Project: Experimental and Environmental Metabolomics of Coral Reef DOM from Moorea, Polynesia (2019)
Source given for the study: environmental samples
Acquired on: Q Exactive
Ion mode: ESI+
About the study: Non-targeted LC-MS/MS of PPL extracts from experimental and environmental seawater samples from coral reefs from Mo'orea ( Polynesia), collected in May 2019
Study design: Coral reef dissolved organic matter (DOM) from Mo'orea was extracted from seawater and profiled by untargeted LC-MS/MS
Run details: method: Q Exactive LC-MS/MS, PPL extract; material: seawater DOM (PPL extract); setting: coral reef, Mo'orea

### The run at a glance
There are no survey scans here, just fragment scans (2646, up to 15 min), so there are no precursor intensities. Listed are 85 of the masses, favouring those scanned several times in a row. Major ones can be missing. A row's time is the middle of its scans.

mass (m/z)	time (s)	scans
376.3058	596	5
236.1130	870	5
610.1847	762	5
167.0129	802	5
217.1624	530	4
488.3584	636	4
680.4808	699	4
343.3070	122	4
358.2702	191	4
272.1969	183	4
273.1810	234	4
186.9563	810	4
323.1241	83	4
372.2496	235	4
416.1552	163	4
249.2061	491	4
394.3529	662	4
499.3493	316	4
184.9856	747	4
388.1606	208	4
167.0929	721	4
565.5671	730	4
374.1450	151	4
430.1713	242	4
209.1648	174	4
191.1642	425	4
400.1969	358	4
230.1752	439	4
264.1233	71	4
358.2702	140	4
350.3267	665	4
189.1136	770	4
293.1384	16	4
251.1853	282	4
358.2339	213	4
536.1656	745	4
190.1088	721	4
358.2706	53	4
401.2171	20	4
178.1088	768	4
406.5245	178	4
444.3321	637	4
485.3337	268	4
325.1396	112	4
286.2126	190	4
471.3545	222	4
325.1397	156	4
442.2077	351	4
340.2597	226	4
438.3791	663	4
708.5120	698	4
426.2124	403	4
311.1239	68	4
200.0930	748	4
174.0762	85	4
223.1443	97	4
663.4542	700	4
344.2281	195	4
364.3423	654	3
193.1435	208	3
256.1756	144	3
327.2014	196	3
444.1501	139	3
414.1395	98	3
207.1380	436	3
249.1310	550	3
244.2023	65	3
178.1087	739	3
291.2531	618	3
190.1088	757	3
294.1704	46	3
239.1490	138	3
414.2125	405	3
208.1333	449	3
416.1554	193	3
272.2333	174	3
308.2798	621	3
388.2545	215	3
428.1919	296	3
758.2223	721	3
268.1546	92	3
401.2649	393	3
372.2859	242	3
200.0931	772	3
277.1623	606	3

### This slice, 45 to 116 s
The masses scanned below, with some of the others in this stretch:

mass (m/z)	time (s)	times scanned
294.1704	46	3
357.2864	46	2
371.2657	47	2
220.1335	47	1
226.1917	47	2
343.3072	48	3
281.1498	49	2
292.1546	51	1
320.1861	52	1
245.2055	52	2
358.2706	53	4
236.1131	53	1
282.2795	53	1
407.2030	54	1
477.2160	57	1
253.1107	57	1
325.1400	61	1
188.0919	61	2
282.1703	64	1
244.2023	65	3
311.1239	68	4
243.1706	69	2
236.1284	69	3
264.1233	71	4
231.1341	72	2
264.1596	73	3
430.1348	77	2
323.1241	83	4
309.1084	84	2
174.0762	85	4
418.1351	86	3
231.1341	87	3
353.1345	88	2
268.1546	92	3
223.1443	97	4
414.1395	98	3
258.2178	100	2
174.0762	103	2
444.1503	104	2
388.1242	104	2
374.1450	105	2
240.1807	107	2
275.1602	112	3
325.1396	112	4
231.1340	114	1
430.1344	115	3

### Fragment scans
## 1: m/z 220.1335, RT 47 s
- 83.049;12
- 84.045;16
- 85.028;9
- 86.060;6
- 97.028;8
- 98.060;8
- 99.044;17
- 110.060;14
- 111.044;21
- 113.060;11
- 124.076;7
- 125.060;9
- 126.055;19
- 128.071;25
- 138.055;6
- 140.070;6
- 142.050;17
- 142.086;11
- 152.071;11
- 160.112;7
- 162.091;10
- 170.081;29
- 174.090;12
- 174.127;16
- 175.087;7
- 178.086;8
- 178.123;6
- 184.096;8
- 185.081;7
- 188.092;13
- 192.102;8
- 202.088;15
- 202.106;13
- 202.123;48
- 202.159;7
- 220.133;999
Ion C13H18NO2+, likely [M+H]+ of C13H17NO2; structure open. Estimated probability 0.77.
Assigned peaks:
  83.049 C5H7O+
  84.045 C4H6NO+
  85.028 C4H5O2+
  86.060 C4H8NO+
  97.028 C5H5O2+
  98.060 C5H8NO+
  99.044 C5H7O2+
  110.060 C6H8NO+
  111.044 C6H7O2+
  113.060 C6H9O2+
  124.076 C7H10NO+
  125.060 C7H9O2+
  126.055 C6H8NO2+
  128.071 C6H10NO2+
  138.055 C7H8NO2+
  140.070 C7H10NO2+
  142.086 C7H12NO2+
  152.071 C8H10NO2+
  160.112 C11H14N+
  162.091 C10H12NO+
  174.127 C12H16N+
  178.086 C10H12NO2+
  178.123 C11H16NO+
  192.102 C11H14NO2+
  202.123 C13H16NO+
  220.133 C13H18NO2+ (precursor)

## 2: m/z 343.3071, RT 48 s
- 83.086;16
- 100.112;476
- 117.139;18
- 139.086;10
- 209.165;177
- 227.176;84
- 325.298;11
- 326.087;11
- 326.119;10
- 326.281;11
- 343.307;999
Tentatively N,N'-bis(6-aminohexyl)hexanediamide, NCCCCCCNC(=O)CCCCC(=O)NCCCCCCN (C18H38N4O2, [M+H]+). Estimated probability 0.58.
Possible structures for C18H38N4O2 [M+H]+ (probability):
  N,N'-bis(6-aminohexyl)hexanediamide, NCCCCCCNC(=O)CCCCC(=O)NCCCCCCN: 0.58
  none of these: 0.42
Assigned peaks:
  100.112 C6H14N+
  227.176 C12H23N2O2+
  343.307 C18H39N4O2+ (precursor)

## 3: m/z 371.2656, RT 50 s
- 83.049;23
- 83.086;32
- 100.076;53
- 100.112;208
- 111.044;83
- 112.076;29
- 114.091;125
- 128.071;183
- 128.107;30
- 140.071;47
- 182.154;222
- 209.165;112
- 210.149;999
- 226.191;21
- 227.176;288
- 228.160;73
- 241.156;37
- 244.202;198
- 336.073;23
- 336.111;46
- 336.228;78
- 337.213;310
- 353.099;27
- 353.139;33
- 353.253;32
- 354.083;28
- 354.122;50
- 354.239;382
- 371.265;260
[M+H]+ of C18H34N4O4, probably N'-[6-[(6-amino-6-oxohexanoyl)amino]hexyl]hexanediamide, NC(=O)CCCCC(=O)NCCCCCCNC(=O)CCCCC(N)=O. Estimated probability 0.75.
Possible structures for C18H34N4O4 [M+H]+ (probability):
  N'-[6-[(6-amino-6-oxohexanoyl)amino]hexyl]hexanediamide, NC(=O)CCCCC(=O)NCCCCCCNC(=O)CCCCC(N)=O: 0.75
  none of these: 0.25
Assigned peaks:
  100.076 C5H10NO+ (piece *CCCCC(N)=O)
  100.112 C6H14N+
  111.044 C6H7O2+
  114.091 C6H12NO+
  128.071 C6H10NO2+ (piece *C(=O)CCCCC(N)=O)
  140.071 C7H10NO2+
  182.154 C11H20NO+
  209.165 C12H21N2O+
  210.149 C12H20NO2+
  227.176 C12H23N2O2+ (piece *CCCCCCNC(=O)CCCCC(N)=O)
  228.160 C12H22NO3+
  244.202 C12H26N3O2+ (piece *NCCCCCCNC(=O)CCCCC(N)=O)
  336.228 C18H30N3O3+
  354.239 C18H32N3O4+
  371.265 C18H35N4O4+ (precursor)

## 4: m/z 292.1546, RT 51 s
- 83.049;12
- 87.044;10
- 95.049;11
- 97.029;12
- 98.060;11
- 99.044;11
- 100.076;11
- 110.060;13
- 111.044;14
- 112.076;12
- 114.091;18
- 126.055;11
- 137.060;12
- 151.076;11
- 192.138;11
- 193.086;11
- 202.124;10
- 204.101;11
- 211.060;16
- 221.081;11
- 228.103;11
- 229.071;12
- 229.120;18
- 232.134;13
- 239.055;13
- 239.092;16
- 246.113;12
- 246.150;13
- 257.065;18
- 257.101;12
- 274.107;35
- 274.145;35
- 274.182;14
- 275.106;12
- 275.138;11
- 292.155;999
Ion formula C16H22NO4+; adduct and structure open. Estimated probability 0.97.
Assigned peaks:
  83.049 C5H7O+
  87.044 C4H7O2+
  95.049 C6H7O+
  97.029 C5H5O2+
  98.060 C5H8NO+
  99.044 C5H7O2+
  100.076 C5H10NO+
  110.060 C6H8NO+
  111.044 C6H7O2+
  112.076 C6H10NO+
  114.091 C6H12NO+
  126.055 C6H8NO2+
  137.060 C8H9O2+
  151.076 C9H11O2+
  192.138 C12H18NO+
  193.086 C11H13O3+
  202.124 C13H16NO+
  204.101 C12H14NO2+
  221.081 C12H13O4+
  228.103 C14H14NO2+
  246.113 C14H16NO3+
  246.150 C15H20NO2+
  292.155 C16H22NO4+ (precursor)

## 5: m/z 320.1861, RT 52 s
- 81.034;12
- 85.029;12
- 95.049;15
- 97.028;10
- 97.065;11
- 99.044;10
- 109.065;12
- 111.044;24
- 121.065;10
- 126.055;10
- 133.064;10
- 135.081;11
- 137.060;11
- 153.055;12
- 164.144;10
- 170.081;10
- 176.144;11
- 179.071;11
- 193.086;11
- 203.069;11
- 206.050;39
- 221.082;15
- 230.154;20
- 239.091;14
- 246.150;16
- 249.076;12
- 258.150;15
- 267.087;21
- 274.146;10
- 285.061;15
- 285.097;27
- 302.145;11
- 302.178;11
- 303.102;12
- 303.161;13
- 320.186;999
Tentative composition C18H26NO4+. This scan alone may not settle the call. Estimated probability 0.83.
Assigned peaks:
  81.034 C5H5O+
  85.029 C4H5O2+
  95.049 C6H7O+
  97.028 C5H5O2+
  97.065 C6H9O+
  99.044 C5H7O2+
  109.065 C7H9O+
  111.044 C6H7O2+
  121.065 C8H9O+
  126.055 C6H8NO2+
  133.064 C9H9O+
  135.081 C9H11O+
  137.060 C8H9O2+
  153.055 C8H9O3+
  164.144 C11H18N+
  170.081 C8H12NO3+
  176.144 C12H18N+
  179.071 C10H11O3+
  193.086 C11H13O3+
  221.082 C12H13O4+
  230.154 C15H20NO+
  320.186 C18H26NO4+ (precursor)

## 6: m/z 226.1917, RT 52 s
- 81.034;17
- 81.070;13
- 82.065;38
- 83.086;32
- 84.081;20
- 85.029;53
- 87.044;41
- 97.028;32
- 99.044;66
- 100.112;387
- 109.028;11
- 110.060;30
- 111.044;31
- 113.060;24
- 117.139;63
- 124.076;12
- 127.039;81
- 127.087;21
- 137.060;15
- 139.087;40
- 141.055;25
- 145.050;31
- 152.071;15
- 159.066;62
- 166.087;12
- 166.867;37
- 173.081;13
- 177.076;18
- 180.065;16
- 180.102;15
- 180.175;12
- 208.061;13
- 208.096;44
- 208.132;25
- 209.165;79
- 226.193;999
Ion C12H24N3O+, likely [M+H]+ of C12H23N3O; structure open. This scan alone may not settle the call. Estimated probability 0.82.
Assigned peaks:
  81.034 C5H5O+
  82.065 C5H8N+
  83.086 C6H11+
  84.081 C5H10N+
  100.112 C6H14N+
  110.060 C6H8NO+
  117.139 C6H17N2+
  127.087 C6H11N2O+
  139.087 C7H11N2O+
  209.165 C12H21N2O+
  226.193 C12H24N3O+ (precursor)

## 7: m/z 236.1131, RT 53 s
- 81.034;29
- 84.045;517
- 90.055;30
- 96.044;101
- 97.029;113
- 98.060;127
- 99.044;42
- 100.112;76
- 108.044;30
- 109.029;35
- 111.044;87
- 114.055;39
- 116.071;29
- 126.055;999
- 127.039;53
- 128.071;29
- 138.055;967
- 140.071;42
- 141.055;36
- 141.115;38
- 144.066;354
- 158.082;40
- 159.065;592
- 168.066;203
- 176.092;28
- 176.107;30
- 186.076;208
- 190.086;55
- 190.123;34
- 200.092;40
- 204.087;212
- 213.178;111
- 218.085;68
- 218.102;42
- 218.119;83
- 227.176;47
Likely Methyl 2-acetamido-2-deoxy-glucopyranoside, COC1OC(CO)C(O)C(O)C1NC(C)=O or a close isomer (C9H17NO6, [M+H]+). Estimated probability 0.76. Class: Organooxygen compounds.
Assigned peaks:
  84.045 C4H6NO+
  96.044 C5H6NO+
  97.029 C5H5O2+
  98.060 C5H8NO+
  99.044 C5H7O2+
  100.112 C6H14N+
  111.044 C6H7O2+
  126.055 C6H8NO2+
  127.039 C6H7O3+
  138.055 C7H8NO2+
  140.071 C7H10NO2+
  144.066 C6H10NO3+
  158.082 C7H12NO3+
  159.065 C7H11O4+
  168.066 C8H10NO3+
  186.076 C8H12NO4+
  200.092 C9H14NO4+
  204.087 C8H14NO5+
  218.102 C9H16NO5+

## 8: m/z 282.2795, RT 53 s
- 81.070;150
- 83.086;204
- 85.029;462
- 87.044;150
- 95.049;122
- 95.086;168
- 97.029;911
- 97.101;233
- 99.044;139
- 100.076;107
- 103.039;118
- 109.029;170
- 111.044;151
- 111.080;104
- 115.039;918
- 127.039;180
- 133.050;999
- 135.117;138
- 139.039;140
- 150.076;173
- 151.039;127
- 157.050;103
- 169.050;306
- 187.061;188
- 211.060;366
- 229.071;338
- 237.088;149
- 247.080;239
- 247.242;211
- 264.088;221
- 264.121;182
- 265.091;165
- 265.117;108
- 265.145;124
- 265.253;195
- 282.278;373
Ion formula C18H36NO+; adduct and structure open. This scan alone may not settle the call.

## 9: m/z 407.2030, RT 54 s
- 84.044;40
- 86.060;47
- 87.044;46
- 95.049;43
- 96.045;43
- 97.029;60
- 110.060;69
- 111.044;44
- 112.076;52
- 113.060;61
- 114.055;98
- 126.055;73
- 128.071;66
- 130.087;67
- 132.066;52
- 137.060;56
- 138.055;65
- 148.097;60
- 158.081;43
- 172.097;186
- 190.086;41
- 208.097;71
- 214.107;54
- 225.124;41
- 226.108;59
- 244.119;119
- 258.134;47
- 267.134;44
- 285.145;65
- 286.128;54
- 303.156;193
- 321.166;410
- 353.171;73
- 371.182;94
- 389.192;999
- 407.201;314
Precursor loses H2O to 389.192. Ranked ion formulas (unconfirmed): C17H31N2O9+ 0.76. Top candidate: [M+H]+ of C17H30N2O9. If C17H31N2O9+: peaks explained: 389.192 C17H29N2O8+, 371.182 C17H27N2O7+, 353.171 C17H25N2O6+, 321.166 C13H25N2O7+, 303.156 C13H23N2O6+, 286.128 C13H20NO6+, 285.145 C13H21N2O5+, 258.134 C12H20NO5+, 244.119 C11H18NO5+, 226.108 C11H16NO4+, 225.124 C11H17N2O3+, 214.107 C10H16NO4+, 208.097 C11H14NO3+, 190.086 C11H12NO2+, 172.097 C8H14NO3+, 158.081 C7H12NO3+, 148.097 C6H14NO3+, 138.055 C7H8NO2+, 137.060 C8H9O2+, 132.066 C5H10NO3+, 130.087 C6H12NO2+, 128.071 C6H10NO2+, 126.055 C6H8NO2+, 114.055 C5H8NO2+, 113.060 C6H9O2+, 112.076 C6H10NO+, 111.044 C6H7O2+, 110.060 C6H8NO+, 97.029 C5H5O2+, 96.045 C5H6NO+, 95.049 C6H7O+, 87.044 C4H7O2+, 86.060 C4H8NO+, 84.044 C4H6NO+. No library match.

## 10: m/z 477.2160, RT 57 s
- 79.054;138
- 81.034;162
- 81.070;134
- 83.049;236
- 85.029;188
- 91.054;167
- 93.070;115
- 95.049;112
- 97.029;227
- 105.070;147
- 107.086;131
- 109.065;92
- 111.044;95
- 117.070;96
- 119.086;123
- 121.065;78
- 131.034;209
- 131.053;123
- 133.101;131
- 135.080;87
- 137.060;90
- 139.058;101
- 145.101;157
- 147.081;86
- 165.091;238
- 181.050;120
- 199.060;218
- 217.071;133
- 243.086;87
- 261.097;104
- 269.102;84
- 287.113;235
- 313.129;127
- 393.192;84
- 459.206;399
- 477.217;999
Precursor loses H2O to 459.206. Ranked ion formulas (unconfirmed): C22H39O7P2+ 0.54; C22H37O9S+ 0.12. Top candidate: [M+H]+ of C22H38O7P2. If C22H39O7P2+: assigned product ions: 459.206 C22H37O6P2+, 181.050 C9H9O4+, 165.091 C10H13O2+, 147.081 C10H11O+, 145.101 C11H13+, 137.060 C8H9O2+, 135.080 C9H11O+, 133.101 C10H13+, 131.034 C5H7O4+, 121.065 C8H9O+, 119.086 C9H11+, 117.070 C9H9+, 111.044 C6H7O2+, 109.065 C7H9O+, 107.086 C8H11+, 105.070 C8H9+, 97.029 C5H5O2+, 95.049 C6H7O+, 93.070 C7H9+, 91.054 C7H7+, 85.029 C4H5O2+, 83.049 C5H7O+, 81.070 C6H9+, 81.034 C5H5O+, 79.054 C6H7+. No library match.

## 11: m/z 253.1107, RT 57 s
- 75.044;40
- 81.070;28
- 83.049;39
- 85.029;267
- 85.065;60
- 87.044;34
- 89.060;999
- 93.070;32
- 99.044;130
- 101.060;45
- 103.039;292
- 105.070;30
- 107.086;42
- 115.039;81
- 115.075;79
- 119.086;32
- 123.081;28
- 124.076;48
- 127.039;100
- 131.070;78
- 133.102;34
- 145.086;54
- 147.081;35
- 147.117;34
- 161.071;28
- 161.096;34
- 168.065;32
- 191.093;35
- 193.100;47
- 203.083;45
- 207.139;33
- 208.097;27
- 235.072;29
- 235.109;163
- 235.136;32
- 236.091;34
Ranked ion formulas (unconfirmed): C10H21O5S+ 0.53. Top candidate: [M+H]+ of C10H20O5S. If C10H21O5S+: fragments: 145.086 C7H13O3+, 131.070 C6H11O3+, 127.039 C6H7O3+, 115.075 C6H11O2+, 115.039 C5H7O3+, 107.086 C8H11+, 103.039 C4H7O3+, 101.060 C5H9O2+, 99.044 C5H7O2+, 89.060 C4H9O2+, 85.065 C5H9O+, 85.029 C4H5O2+. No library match.

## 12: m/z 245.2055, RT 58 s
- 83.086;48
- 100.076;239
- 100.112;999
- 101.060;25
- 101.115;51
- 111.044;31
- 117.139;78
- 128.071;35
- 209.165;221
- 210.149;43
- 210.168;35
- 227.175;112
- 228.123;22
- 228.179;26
Ion C12H26N3O2+, likely [M+H]+ of C12H25N3O2; structure open. The selected precursor is its M+1 isotope peak. Estimated probability 0.89.

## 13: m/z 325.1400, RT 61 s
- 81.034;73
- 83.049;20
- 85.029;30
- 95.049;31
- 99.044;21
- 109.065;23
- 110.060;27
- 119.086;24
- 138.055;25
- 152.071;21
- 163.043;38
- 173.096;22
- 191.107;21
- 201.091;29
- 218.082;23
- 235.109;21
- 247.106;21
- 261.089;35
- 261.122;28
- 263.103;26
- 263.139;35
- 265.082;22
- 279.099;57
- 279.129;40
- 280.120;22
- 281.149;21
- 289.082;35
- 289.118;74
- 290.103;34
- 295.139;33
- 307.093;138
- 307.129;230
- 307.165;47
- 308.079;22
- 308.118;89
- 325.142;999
Precursor loses H2O to 307.129, H2O + NH3 to 290.103, 2 H2O to 289.118, C2H6O to 279.099. Small ions: 152.071 C8H10NO2+, 138.055 C7H8NO2+, 119.086 C9H11+, 110.060 C6H8NO+, 109.065 C7H9O+, 99.044 C5H7O2+, 95.049 C6H7O+, 85.029 C4H5O2+, 83.049 C5H7O+, 81.034 C5H5O+. No formula scored well. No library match.

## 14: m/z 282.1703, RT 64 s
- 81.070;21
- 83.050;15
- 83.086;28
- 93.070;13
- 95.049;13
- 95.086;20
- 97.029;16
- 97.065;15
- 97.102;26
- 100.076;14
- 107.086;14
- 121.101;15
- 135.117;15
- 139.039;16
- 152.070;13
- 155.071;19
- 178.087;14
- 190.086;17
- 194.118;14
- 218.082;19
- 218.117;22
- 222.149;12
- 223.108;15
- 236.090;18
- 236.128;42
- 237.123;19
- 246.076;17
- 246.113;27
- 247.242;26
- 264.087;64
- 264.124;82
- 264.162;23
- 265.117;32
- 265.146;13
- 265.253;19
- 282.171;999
Tentative composition C15H24NO4+. Estimated probability 0.76.
Assigned peaks:
  81.070 C6H9+
  83.050 C5H7O+
  83.086 C6H11+
  93.070 C7H9+
  95.049 C6H7O+
  95.086 C7H11+
  97.029 C5H5O2+
  97.065 C6H9O+
  97.102 C7H13+
  100.076 C5H10NO+
  107.086 C8H11+
  121.101 C9H13+
  135.117 C10H15+
  139.039 C7H7O3+
  152.070 C8H10NO2+
  155.071 C8H11O3+
  178.087 C10H12NO2+
  194.118 C11H16NO2+
  218.117 C13H16NO2+
  222.149 C13H20NO2+
  236.128 C13H18NO3+
  282.171 C15H24NO4+ (precursor)

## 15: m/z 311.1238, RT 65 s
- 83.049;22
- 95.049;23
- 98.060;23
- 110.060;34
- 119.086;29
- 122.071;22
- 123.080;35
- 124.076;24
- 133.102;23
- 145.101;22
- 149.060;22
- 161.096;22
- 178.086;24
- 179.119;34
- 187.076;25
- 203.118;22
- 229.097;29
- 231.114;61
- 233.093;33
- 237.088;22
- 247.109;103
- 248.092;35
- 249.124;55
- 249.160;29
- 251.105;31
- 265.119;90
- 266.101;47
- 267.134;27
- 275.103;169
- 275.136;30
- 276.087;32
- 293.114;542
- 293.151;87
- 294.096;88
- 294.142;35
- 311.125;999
Ion C14H19N2O6+, likely [M+H]+ of C14H18N2O6; structure open. Estimated probability 0.86.
Assigned peaks:
  83.049 C5H7O+
  95.049 C6H7O+
  98.060 C5H8NO+
  110.060 C6H8NO+
  119.086 C9H11+
  123.080 C8H11O+
  124.076 C7H10NO+
  133.102 C10H13+
  145.101 C11H13+
  149.060 C9H9O2+
  161.096 C11H13O+
  178.086 C10H12NO2+
  179.119 C10H15N2O+
  187.076 C12H11O2+
  203.118 C12H15N2O+
  229.097 C13H13N2O2+
  231.114 C13H15N2O2+
  233.093 C12H13N2O3+
  237.088 C11H13N2O4+
  248.092 C13H14NO4+
  249.124 C13H17N2O3+
  265.119 C13H17N2O4+
  267.134 C13H19N2O4+
  275.103 C14H15N2O4+
  276.087 C14H14NO5+
  293.114 C14H17N2O5+
  311.125 C14H19N2O6+ (precursor)

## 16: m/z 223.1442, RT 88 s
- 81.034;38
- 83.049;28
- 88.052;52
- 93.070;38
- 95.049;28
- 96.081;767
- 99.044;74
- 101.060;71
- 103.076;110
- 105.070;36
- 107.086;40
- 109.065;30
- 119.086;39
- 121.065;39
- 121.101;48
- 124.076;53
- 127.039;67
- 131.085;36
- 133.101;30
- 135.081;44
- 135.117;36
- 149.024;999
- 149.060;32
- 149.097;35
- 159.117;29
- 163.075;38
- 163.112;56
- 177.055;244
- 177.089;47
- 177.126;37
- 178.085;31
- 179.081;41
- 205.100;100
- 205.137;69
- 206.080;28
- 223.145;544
Ion formula C12H19N2O2+; adduct and structure open. This scan alone may not settle the call.

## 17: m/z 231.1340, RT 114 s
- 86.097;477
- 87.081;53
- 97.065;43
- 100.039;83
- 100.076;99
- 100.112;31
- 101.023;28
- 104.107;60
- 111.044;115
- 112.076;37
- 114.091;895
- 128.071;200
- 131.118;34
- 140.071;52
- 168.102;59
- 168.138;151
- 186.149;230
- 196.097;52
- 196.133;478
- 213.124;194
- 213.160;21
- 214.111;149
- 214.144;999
Tentative composition C10H19N2O4+.

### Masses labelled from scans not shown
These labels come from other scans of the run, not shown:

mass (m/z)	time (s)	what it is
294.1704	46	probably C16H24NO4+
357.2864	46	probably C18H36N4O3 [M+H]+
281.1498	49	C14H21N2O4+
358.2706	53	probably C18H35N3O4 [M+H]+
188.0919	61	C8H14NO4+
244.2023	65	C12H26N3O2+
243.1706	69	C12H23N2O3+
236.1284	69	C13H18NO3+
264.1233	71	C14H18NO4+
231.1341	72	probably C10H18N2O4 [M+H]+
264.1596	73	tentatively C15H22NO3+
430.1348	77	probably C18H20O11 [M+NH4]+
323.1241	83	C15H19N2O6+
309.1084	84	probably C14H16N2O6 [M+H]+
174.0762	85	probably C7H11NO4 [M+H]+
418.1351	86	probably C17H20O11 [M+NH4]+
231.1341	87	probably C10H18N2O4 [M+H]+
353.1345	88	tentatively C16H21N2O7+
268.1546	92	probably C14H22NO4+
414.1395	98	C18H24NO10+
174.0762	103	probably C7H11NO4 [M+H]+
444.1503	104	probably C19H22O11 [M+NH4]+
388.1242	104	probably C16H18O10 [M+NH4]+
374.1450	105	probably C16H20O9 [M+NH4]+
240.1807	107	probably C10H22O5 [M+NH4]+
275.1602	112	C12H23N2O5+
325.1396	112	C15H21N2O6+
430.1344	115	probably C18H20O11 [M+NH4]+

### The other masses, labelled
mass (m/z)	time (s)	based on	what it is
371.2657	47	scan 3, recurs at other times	likely N'-[6-[(6-amino-6-oxohexanoyl)amino]hexyl]hexanediamide, C18H34N4O4 [M+H]+, usually a lab contaminant (perhaps background, or a peak's tail)
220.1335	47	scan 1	probably C13H17NO2 [M+H]+
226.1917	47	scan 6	probably C12H23N3O [M+H]+
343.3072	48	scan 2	tentatively N,N'-bis(6-aminohexyl)hexanediamide, C18H38N4O2 [M+H]+, usually a lab contaminant
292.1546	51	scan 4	C16H22NO4+
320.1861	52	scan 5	tentatively C18H26NO4+
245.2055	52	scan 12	perhaps an isotope peak of C12H26N3O2+
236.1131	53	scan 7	likely Methyl 2-acetamido-2-deoxy-glucopyranoside or an isomer, C9H17NO6 [M+H]+
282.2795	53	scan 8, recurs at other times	probably C18H36NO+ (perhaps background, or a peak's tail)
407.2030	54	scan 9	unlabelled
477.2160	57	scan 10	unlabelled
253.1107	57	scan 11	unlabelled
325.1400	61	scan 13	unlabelled
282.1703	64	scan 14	tentatively C15H24NO4+
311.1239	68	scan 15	probably C14H18N2O6 [M+H]+
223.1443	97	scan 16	probably C12H19N2O2+
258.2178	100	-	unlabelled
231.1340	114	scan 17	tentatively C10H19N2O4+